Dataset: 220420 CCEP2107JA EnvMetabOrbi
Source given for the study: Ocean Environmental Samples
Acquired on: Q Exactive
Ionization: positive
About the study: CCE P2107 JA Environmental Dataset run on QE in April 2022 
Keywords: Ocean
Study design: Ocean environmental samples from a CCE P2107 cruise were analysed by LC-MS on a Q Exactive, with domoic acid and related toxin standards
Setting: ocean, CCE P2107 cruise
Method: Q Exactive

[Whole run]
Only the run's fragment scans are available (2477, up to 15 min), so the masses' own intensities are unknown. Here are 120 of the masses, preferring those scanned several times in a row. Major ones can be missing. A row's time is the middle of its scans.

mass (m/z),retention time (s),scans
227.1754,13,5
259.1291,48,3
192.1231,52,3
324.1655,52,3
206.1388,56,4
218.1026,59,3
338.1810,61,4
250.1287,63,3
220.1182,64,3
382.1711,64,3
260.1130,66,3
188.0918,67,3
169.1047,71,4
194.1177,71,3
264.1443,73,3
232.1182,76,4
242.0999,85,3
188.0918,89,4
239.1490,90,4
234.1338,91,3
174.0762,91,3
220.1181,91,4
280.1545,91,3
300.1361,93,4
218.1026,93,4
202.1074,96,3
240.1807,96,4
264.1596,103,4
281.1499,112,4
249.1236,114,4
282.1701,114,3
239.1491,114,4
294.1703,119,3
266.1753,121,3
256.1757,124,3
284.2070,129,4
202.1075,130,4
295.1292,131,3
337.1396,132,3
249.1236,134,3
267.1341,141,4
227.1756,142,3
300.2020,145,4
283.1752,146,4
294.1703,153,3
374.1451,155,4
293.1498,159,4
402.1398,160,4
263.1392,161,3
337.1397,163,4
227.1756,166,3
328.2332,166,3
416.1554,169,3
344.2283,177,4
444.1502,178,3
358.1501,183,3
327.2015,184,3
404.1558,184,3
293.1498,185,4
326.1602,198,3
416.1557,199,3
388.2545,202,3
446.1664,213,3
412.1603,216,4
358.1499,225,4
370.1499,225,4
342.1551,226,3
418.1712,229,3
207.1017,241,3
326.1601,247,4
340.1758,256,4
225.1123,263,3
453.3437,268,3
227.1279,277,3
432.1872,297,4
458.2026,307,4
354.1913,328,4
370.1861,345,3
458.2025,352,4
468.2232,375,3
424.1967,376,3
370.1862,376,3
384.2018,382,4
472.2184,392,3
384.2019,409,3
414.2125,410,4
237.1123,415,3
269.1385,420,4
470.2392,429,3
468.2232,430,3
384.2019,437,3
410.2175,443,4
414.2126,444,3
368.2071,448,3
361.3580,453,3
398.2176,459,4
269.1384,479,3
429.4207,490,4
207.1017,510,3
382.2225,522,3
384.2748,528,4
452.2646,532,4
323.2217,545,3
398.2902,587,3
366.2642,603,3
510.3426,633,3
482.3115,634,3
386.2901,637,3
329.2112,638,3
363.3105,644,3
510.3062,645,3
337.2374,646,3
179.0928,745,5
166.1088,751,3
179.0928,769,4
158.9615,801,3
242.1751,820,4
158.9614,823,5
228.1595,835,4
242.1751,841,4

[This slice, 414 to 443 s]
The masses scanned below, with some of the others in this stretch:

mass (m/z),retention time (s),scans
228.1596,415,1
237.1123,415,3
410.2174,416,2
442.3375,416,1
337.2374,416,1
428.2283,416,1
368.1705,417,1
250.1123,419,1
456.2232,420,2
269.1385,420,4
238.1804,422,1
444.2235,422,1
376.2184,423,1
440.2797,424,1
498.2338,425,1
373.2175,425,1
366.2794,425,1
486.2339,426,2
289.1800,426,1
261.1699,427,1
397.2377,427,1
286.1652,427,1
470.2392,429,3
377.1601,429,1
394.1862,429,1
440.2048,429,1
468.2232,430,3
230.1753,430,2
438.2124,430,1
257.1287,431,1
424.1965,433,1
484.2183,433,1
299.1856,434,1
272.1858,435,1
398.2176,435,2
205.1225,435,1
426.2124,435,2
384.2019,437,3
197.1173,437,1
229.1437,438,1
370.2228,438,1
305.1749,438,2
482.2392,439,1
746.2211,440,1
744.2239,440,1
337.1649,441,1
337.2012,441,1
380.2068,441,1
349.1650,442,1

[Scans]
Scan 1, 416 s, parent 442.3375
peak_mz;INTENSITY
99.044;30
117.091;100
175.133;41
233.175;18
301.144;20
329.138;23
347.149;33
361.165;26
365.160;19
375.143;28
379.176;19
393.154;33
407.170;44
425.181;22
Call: [M+NH4]+ of C21H44O8; probably PPG (7), CC(O)COC(C)COC(C)COC(C)COC(C)COC(C)COC(C)CO or a near isomer. Some main peaks are unassigned, so the spectrum may be mixed.

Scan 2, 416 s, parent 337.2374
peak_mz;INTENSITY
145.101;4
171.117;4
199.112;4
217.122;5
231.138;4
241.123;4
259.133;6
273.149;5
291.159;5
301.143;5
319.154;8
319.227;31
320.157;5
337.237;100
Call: Composition C20H33O4+; not identified further.

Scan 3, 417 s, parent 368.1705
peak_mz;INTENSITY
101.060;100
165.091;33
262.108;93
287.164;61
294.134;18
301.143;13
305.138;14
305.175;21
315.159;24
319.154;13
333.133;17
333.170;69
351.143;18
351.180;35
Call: Ion formula probably C18H26NO7+.
Peak formulas, by exact mass:
  333.133 = C18H21O6+
  305.138 = C17H21O5+
  294.134 = C15H20NO5+
  262.108 = C14H16NO4+
  165.091 = C10H13O2+
  101.060 = C5H9O2+

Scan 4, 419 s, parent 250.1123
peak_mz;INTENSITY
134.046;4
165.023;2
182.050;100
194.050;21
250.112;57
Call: Tentatively N-(3-methylbut-2-enyl)-2-methylsulfanyl-7H-purin-6-amine, CSc1nc(NCC=C(C)C)c2[nH]cnc2n1 (C11H15N5S, [M+H]+).
Possible structures for C11H15N5S [M+H]+ (probability):
  N-(3-methylbut-2-enyl)-2-methylsulfanyl-7H-purin-6-amine, CSc1nc(NCC=C(C)C)c2[nH]cnc2n1 0.61
  not listed 0.39
Peak formulas, by exact mass:
  250.112 = C11H16N5S+ (precursor)
  194.050 = C7H8N5S+
  182.050 = C6H8N5S+

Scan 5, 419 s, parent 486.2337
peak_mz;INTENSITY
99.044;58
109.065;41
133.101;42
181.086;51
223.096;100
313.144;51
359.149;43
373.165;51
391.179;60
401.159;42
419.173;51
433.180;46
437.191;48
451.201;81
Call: Ion formula probably C23H36NO10+.
Peak formulas, by exact mass:
  401.159 = C22H25O7+
  373.165 = C21H25O6+
  359.149 = C20H23O6+
  223.096 = C12H15O4+
  181.086 = C10H13O3+
  109.065 = C7H9O+
  99.044 = C5H7O2+

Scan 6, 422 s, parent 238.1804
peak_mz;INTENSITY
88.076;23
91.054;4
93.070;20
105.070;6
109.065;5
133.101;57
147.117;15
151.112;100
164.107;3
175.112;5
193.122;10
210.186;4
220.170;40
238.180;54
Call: Ion C14H24NO2+, likely [M+H]+ of C14H23NO2; structure open.
Peak formulas, by exact mass:
  238.180 = C14H24NO2+ (precursor)
  220.170 = C14H22NO+
  193.122 = C12H17O2+
  175.112 = C12H15O+
  151.112 = C10H15O+
  147.117 = C11H15+
  109.065 = C7H9O+
  105.070 = C8H9+
  93.070 = C7H9+
  91.054 = C7H7+
  88.076 = C4H10NO+

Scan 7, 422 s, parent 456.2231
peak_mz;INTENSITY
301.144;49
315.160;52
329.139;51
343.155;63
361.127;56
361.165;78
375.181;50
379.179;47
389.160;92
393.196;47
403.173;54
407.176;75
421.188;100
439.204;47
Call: Ion C22H34NO9+, likely [M+NH4]+ of C22H30O9; structure open.
Peak formulas, by exact mass:
  389.160 = C21H25O7+
  375.181 = C21H27O6+
  361.165 = C20H25O6+
  343.155 = C20H23O5+
  329.139 = C19H21O5+
  315.160 = C19H23O4+

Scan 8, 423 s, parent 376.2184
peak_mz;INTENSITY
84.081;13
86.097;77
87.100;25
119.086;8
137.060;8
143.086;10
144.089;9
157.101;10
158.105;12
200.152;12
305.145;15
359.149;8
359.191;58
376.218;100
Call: By mass alone: 157.101 C12H13+, 143.086 C11H11+, 137.060 C8H9O2+, 119.086 C9H11+, 86.097 C5H12N+, 84.081 C5H10N+.

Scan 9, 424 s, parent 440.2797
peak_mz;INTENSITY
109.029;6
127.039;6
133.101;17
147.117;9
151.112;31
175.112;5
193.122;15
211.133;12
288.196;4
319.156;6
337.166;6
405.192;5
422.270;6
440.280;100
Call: Ion formula probably C27H38NO4+.
Peak formulas, by exact mass:
  440.280 = C27H38NO4+ (precursor)
  422.270 = C27H36NO3+
  288.196 = C18H26NO2+
  211.133 = C12H19O3+
  193.122 = C12H17O2+
  175.112 = C12H15O+
  151.112 = C10H15O+
  147.117 = C11H15+
  127.039 = C6H7O3+
  109.029 = C6H5O2+

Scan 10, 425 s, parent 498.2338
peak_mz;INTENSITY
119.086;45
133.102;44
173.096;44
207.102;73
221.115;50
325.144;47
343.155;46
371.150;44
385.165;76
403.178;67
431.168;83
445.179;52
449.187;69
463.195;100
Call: Ion C24H36NO10+, likely [M+NH4]+ of C24H32O10; structure open.
Peak formulas, by exact mass:
  385.165 = C22H25O6+
  371.150 = C21H23O6+
  207.102 = C12H15O3+
  173.096 = C12H13O+
  119.086 = C9H11+

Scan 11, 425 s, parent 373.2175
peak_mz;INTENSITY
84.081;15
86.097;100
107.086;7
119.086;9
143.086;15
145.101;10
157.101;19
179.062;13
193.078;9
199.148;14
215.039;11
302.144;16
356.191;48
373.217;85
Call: Precursor loses NH3 to 356.191. By mass alone: 157.101 C12H13+, 145.101 C11H13+, 143.086 C11H11+, 119.086 C9H11+, 107.086 C8H11+, 86.097 C5H12N+, 84.081 C5H10N+.

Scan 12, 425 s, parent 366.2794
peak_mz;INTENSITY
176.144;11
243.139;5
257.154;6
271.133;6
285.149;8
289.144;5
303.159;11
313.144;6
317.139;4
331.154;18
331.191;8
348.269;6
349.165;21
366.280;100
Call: Precursor loses H2O to 348.269.

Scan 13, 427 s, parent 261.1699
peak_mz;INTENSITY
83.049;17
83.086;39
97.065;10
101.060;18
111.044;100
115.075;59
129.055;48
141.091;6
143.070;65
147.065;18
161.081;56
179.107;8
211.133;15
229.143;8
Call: Ion C13H25O5+, likely [M+H]+ of C13H24O5; structure open.
Possible structures for C13H24O5 [M+H]+ (probability):
  6-O-(6-hydroxyhexyl) 1-O-methyl hexanedioate, COC(=O)CCCCC(=O)OCCCCCCO 0.10
  not listed 0.90
Peak formulas, by exact mass:
  229.143 = C12H21O4+
  211.133 = C12H19O3+
  179.107 = C11H15O2+
  161.081 = C7H13O4+
  147.065 = C6H11O4+
  143.070 = C7H11O3+
  141.091 = C8H13O2+
  129.055 = C6H9O3+
  115.075 = C6H11O2+
  111.044 = C6H7O2+
  101.060 = C5H9O2+
  97.065 = C6H9O+
  83.086 = C6H11+
  83.049 = C5H7O+

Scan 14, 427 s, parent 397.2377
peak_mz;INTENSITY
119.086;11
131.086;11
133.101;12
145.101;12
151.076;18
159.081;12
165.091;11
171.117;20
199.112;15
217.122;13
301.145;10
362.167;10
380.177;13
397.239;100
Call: Ion C25H33O4+, likely [M+H]+ of C25H32O4; structure open.
Peak formulas, by exact mass:
  397.239 = C25H33O4+ (precursor)
  217.122 = C14H17O2+
  199.112 = C14H15O+
  171.117 = C13H15+
  165.091 = C10H13O2+
  159.081 = C11H11O+
  151.076 = C9H11O2+
  145.101 = C11H13+
  119.086 = C9H11+

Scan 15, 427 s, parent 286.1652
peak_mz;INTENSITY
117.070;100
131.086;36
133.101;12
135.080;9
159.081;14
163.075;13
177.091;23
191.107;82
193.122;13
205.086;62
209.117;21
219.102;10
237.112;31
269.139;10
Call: Composition C14H24NO5+; not identified further.
Peak formulas, by exact mass:
  269.139 = C14H21O5+
  237.112 = C13H17O4+
  219.102 = C13H15O3+
  209.117 = C12H17O3+
  205.086 = C12H13O3+
  193.122 = C12H17O2+
  191.107 = C12H15O2+
  177.091 = C11H13O2+
  159.081 = C11H11O+
  135.080 = C9H11O+
  117.070 = C9H9+

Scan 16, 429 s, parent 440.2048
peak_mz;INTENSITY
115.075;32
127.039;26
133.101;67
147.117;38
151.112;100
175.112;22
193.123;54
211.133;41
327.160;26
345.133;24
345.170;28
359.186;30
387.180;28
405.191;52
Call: By mass alone: 151.112 C10H15O+, 147.117 C11H15+, 127.039 C6H7O3+, 115.075 C6H11O2+. Ranked ion formulas (unconfirmed): C23H31NNaO6+, score 0.16.

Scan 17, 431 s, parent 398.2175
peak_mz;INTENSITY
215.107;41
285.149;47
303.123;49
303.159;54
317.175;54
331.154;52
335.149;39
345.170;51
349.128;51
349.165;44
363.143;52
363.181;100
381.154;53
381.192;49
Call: Ion C20H32NO7+, likely [M+NH4]+ of C20H28O7; structure open.
Peak formulas, by exact mass:
  381.192 = C20H29O7+
  363.181 = C20H27O6+
  349.165 = C19H25O6+
  345.170 = C20H25O5+
  335.149 = C18H23O6+
  331.154 = C19H23O5+
  317.175 = C19H25O4+
  303.159 = C18H23O4+
  303.123 = C17H19O5+
  285.149 = C18H21O3+
  215.107 = C14H15O2+

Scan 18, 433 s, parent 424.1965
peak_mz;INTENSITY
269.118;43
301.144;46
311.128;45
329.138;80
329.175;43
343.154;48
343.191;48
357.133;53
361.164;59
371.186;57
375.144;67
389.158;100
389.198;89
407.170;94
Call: Ion C21H30NO8+, likely [M+NH4]+ of C21H26O8; structure open.
Peak formulas, by exact mass:
  407.170 = C21H27O8+
  375.144 = C20H23O7+
  361.164 = C20H25O6+
  357.133 = C20H21O6+
  343.154 = C20H23O5+
  329.175 = C20H25O4+
  329.138 = C19H21O5+
  311.128 = C19H19O4+
  301.144 = C18H21O4+

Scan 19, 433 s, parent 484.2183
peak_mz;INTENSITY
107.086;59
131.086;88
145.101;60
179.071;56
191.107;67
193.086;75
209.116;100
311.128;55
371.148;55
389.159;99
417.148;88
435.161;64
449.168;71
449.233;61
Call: Ion C23H34NO10+, likely [M+NH4]+ of C23H30O10; structure open. This scan alone may not settle the call.
Peak formulas, by exact mass:
  389.159 = C21H25O7+
  371.148 = C21H23O6+
  209.116 = C12H17O3+
  193.086 = C11H13O3+
  191.107 = C12H15O2+
  179.071 = C10H11O3+
  145.101 = C11H13+
  107.086 = C8H11+

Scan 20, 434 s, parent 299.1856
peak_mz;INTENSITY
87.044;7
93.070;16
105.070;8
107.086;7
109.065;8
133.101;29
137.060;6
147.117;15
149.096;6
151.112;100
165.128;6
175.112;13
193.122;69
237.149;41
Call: [M+H]+ of C16H26O5; a weak lead is CCC=CCC1C(=O)CCC1CC(=O)OCCOCCO or something close to it.
Possible structures for C16H26O5 [M+H]+ (probability):
  CCC=CCC1C(=O)CCC1CC(=O)OCCOCCO 0.44
  not listed 0.56
Peak formulas, by exact mass:
  237.149 = C14H21O3+
  193.122 = C12H17O2+
  165.128 = C11H17O+
  151.112 = C10H15O+
  149.096 = C10H13O+
  147.117 = C11H15+
  137.060 = C8H9O2+
  109.065 = C7H9O+
  107.086 = C8H11+
  105.070 = C8H9+
  93.070 = C7H9+
  87.044 = C4H7O2+

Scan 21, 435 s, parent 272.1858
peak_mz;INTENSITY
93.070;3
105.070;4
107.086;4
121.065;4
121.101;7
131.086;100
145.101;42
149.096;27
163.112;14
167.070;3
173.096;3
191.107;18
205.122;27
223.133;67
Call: Ion C14H26NO4+, likely [M+NH4]+ of C14H22O4; structure open.
Possible structures for C14H22O4 [M+NH4]+ (probability):
  COC(=O)CC1CCC(=O)C1CC=CC(C)OC 0.10
  not listed 0.90
Peak formulas, by exact mass:
  223.133 = C13H19O3+
  205.122 = C13H17O2+
  191.107 = C12H15O2+
  163.112 = C11H15O+
  149.096 = C10H13O+
  145.101 = C11H13+
  121.101 = C9H13+
  121.065 = C8H9O+
  107.086 = C8H11+

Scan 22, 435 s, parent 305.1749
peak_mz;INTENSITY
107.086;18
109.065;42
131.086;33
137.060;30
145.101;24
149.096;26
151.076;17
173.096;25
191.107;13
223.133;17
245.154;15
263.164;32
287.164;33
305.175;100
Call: Composition C18H25O4+; not identified further.
Peak formulas, by exact mass:
  305.175 = C18H25O4+ (precursor)
  287.164 = C18H23O3+
  263.164 = C16H23O3+
  245.154 = C16H21O2+
  223.133 = C13H19O3+
  191.107 = C12H15O2+
  173.096 = C12H13O+
  151.076 = C9H11O2+
  149.096 = C10H13O+
  145.101 = C11H13+
  137.060 = C8H9O2+
  109.065 = C7H9O+
  107.086 = C8H11+

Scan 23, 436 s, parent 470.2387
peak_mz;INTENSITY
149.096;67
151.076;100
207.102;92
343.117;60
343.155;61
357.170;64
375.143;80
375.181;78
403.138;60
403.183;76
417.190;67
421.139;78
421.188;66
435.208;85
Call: Ion C23H36NO9+, likely [M+NH4]+ of C23H32O9; structure open.
Peak formulas, by exact mass:
  375.181 = C21H27O6+
  375.143 = C20H23O7+
  357.170 = C21H25O5+
  343.155 = C20H23O5+
  207.102 = C12H15O3+
  151.076 = C9H11O2+
  149.096 = C10H13O+

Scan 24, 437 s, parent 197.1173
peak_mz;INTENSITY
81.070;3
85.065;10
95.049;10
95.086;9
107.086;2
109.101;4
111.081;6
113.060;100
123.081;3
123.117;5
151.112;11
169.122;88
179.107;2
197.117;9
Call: Composition C11H17O3+; not identified further.
Peak formulas, by exact mass:
  197.117 = C11H17O3+ (precursor)
  169.122 = C10H17O2+
  151.112 = C10H15O+
  123.117 = C9H15+
  113.060 = C6H9O2+
  111.081 = C7H11O+
  109.101 = C8H13+
  95.086 = C7H11+
  95.049 = C6H7O+
  85.065 = C5H9O+

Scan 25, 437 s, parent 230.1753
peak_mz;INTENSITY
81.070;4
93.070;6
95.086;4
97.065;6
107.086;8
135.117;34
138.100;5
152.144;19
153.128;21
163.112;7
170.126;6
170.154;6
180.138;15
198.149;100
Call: Ion C12H24NO3+, likely [M+H]+ of C12H23NO3; structure open. Likely class: Fatty Acyls.
Peak formulas, by exact mass:
  198.149 = C11H20NO2+
  180.138 = C11H18NO+
  170.154 = C10H20NO+
  163.112 = C11H15O+
  153.128 = C10H17O+
  152.144 = C10H18N+
  135.117 = C10H15+
  107.086 = C8H11+
  97.065 = C6H9O+
  95.086 = C7H11+
  93.070 = C7H9+
  81.070 = C6H9+

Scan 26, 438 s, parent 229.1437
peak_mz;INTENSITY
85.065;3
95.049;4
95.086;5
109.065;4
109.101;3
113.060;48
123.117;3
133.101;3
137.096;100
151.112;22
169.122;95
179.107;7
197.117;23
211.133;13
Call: Ion C12H21O4+, likely [M+H]+ of C12H20O4; structure open.
Peak formulas, by exact mass:
  211.133 = C12H19O3+
  197.117 = C11H17O3+
  179.107 = C11H15O2+
  169.122 = C10H17O2+
  151.112 = C10H15O+
  137.096 = C9H13O+
  113.060 = C6H9O2+
  95.086 = C7H11+
  95.049 = C6H7O+

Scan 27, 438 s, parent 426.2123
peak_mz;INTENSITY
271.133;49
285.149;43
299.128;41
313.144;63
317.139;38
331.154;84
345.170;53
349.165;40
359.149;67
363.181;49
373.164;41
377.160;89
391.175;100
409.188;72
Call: Ion C21H32NO8+, likely [M+NH4]+ of C21H28O8; structure open.
Peak formulas, by exact mass:
  391.175 = C21H27O7+
  377.160 = C20H25O7+
  373.164 = C21H25O6+
  363.181 = C20H27O6+
  359.149 = C20H23O6+
  349.165 = C19H25O6+
  345.170 = C20H25O5+
  331.154 = C19H23O5+
  317.139 = C18H21O5+
  313.144 = C19H21O4+
  299.128 = C18H19O4+
  285.149 = C18H21O3+

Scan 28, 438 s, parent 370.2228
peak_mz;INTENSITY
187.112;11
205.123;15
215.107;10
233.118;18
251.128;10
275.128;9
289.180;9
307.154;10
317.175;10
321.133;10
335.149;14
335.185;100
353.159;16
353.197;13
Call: Ion C19H32NO6+, likely [M+NH4]+ of C19H28O6; structure open.
Peak formulas, by exact mass:
  353.197 = C19H29O6+
  335.185 = C19H27O5+
  317.175 = C19H25O4+
  307.154 = C17H23O5+
  289.180 = C18H25O3+
  275.128 = C16H19O4+
  251.128 = C14H19O4+
  205.123 = C13H17O2+
  187.112 = C13H15O+

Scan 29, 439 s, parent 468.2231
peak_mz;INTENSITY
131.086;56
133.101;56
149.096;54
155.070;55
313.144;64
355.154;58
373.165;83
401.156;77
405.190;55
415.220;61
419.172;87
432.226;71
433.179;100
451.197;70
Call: Composition C23H34NO9+; not identified further.
Peak formulas, by exact mass:
  451.197 = C23H31O9+
  415.220 = C20H33NO8+•
  405.190 = C22H29O7+
  373.165 = C21H25O6+
  355.154 = C21H23O5+
  155.070 = C8H11O3+
  149.096 = C10H13O+

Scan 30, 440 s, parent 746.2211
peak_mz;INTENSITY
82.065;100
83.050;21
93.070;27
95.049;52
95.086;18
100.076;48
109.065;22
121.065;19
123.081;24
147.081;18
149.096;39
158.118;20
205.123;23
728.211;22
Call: Precursor loses H2O to 728.211. Ranked ion formulas (unconfirmed): C40H37NNaO12+, score 0.56. Top candidate: [M+Na]+ of C40H37NO12. Assuming C40H37NNaO12+: assigned ions: 728.211 C40H35NNaO11+, 205.123 C13H17O2+, 158.118 C8H16NO2+, 149.096 C10H13O+, 147.081 C10H11O+, 123.081 C8H11O+, 121.065 C8H9O+, 109.065 C7H9O+, 100.076 C5H10NO+, 95.086 C7H11+, 95.049 C6H7O+, 93.070 C7H9+, 83.050 C5H7O+, 82.065 C5H8N+.

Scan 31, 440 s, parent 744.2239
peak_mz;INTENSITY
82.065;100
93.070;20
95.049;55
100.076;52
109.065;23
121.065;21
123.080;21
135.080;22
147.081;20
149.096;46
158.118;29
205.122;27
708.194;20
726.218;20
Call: By mass alone: 158.118 C8H16NO2+, 149.096 C10H13O+, 135.080 C9H11O+, 123.080 C8H11O+, 121.065 C8H9O+, 109.065 C7H9O+, 100.076 C5H10NO+, 95.049 C6H7O+, 93.070 C7H9+, 82.065 C5H8N+.

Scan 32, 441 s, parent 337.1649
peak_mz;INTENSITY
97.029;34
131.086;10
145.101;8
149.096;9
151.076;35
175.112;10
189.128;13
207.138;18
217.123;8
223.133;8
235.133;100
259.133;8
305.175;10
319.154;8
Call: Composition C18H25O6+; not identified further.
Peak formulas, by exact mass:
  319.154 = C18H23O5+
  259.133 = C16H19O3+
  235.133 = C14H19O3+
  223.133 = C13H19O3+
  217.123 = C14H17O2+
  207.138 = C13H19O2+
  189.128 = C13H17O+
  175.112 = C12H15O+
  151.076 = C9H11O2+
  149.096 = C10H13O+
  145.101 = C11H13+
  97.029 = C5H5O2+

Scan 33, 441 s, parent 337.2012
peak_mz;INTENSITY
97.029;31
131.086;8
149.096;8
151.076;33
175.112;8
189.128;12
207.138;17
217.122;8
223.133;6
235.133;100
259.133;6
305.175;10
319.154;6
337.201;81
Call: Composition C19H29O5+; not identified further.
Peak formulas, by exact mass:
  337.201 = C19H29O5+ (precursor)
  305.175 = C18H25O4+
  259.133 = C16H19O3+
  235.133 = C14H19O3+
  223.133 = C13H19O3+
  217.122 = C14H17O2+
  207.138 = C13H19O2+
  189.128 = C13H17O+
  175.112 = C12H15O+
  151.076 = C9H11O2+
  149.096 = C10H13O+
  97.029 = C5H5O2+

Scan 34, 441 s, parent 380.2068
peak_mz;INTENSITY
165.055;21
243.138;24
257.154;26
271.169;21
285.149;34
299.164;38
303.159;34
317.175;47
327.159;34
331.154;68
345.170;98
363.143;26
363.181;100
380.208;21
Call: Ion C20H30NO6+, likely [M+NH4]+ of C20H26O6; structure open.
Peak formulas, by exact mass:
  380.208 = C20H30NO6+ (precursor)
  363.181 = C20H27O6+
  345.170 = C20H25O5+
  331.154 = C19H23O5+
  327.159 = C20H23O4+
  317.175 = C19H25O4+
  303.159 = C18H23O4+
  299.164 = C19H23O3+
  285.149 = C18H21O3+
  271.169 = C18H23O2+
  257.154 = C17H21O2+
  243.138 = C16H19O2+
  165.055 = C9H9O3+

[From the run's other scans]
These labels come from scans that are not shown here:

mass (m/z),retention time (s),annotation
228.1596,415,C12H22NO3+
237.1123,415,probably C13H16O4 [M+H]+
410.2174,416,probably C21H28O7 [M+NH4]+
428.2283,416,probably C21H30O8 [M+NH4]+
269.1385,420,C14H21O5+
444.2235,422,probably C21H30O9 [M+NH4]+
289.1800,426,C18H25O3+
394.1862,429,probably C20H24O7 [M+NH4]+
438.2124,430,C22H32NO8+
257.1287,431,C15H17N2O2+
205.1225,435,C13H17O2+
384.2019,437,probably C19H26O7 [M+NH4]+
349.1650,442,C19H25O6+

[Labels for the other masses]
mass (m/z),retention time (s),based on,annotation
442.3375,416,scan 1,"likely PPG (7) or an isomer, C21H44O8 [M+NH4]+ (the spectrum may be mixed), usually a lab contaminant"
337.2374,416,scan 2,probably C20H33O4+
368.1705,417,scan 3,tentatively C18H26NO7+
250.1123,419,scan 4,"tentatively N-(3-methylbut-2-enyl)-2-methylsulfanyl-7H-purin-6-amine, C11H15N5S [M+H]+"
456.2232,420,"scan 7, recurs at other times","probably C22H30O9 [M+NH4]+ (perhaps background, or a peak's tail)"
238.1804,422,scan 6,probably C14H23NO2 [M+H]+
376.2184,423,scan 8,not assigned
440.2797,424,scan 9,tentatively C27H38NO4+
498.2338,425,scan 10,probably C24H32O10 [M+NH4]+
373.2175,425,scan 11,not assigned
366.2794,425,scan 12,not assigned
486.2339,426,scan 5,tentatively C23H36NO10+
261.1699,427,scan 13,probably C13H24O5 [M+H]+
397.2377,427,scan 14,probably C25H32O4 [M+H]+
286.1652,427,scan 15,C14H24NO5+
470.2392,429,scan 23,probably C23H32O9 [M+NH4]+
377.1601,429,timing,probably [M+H]+ of the molecule that gives 394.1862 (C20H24O7)
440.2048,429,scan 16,not assigned
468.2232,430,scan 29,C23H34NO9+
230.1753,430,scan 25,probably C12H23NO3 [M+H]+
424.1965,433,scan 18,probably C21H26O8 [M+NH4]+
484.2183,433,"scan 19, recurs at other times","probably C23H30O10 [M+NH4]+ (perhaps background, or a peak's tail)"
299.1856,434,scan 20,"tentatively CCC=CCC1C(=O)CCC1CC(=O)OCCOCCO or an isomer, C16H26O5 [M+H]+"
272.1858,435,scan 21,probably C14H22O4 [M+NH4]+
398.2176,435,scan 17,probably C20H28O7 [M+NH4]+
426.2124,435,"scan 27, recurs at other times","probably C21H28O8 [M+NH4]+ (perhaps background, or a peak's tail)"
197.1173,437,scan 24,C11H17O3+
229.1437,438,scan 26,probably C12H20O4 [M+H]+
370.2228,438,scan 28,probably C19H28O6 [M+NH4]+
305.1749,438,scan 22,C18H25O4+
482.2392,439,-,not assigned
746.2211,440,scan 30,not assigned
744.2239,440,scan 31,not assigned
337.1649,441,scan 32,C18H25O6+
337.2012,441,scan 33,C19H29O5+
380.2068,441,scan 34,probably C20H26O6 [M+NH4]+

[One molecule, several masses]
- At 429 s, 2 masses probably come from one molecule, C20H24O7: 394.1862 [M+NH4]+ and 377.1601 [M+H]+.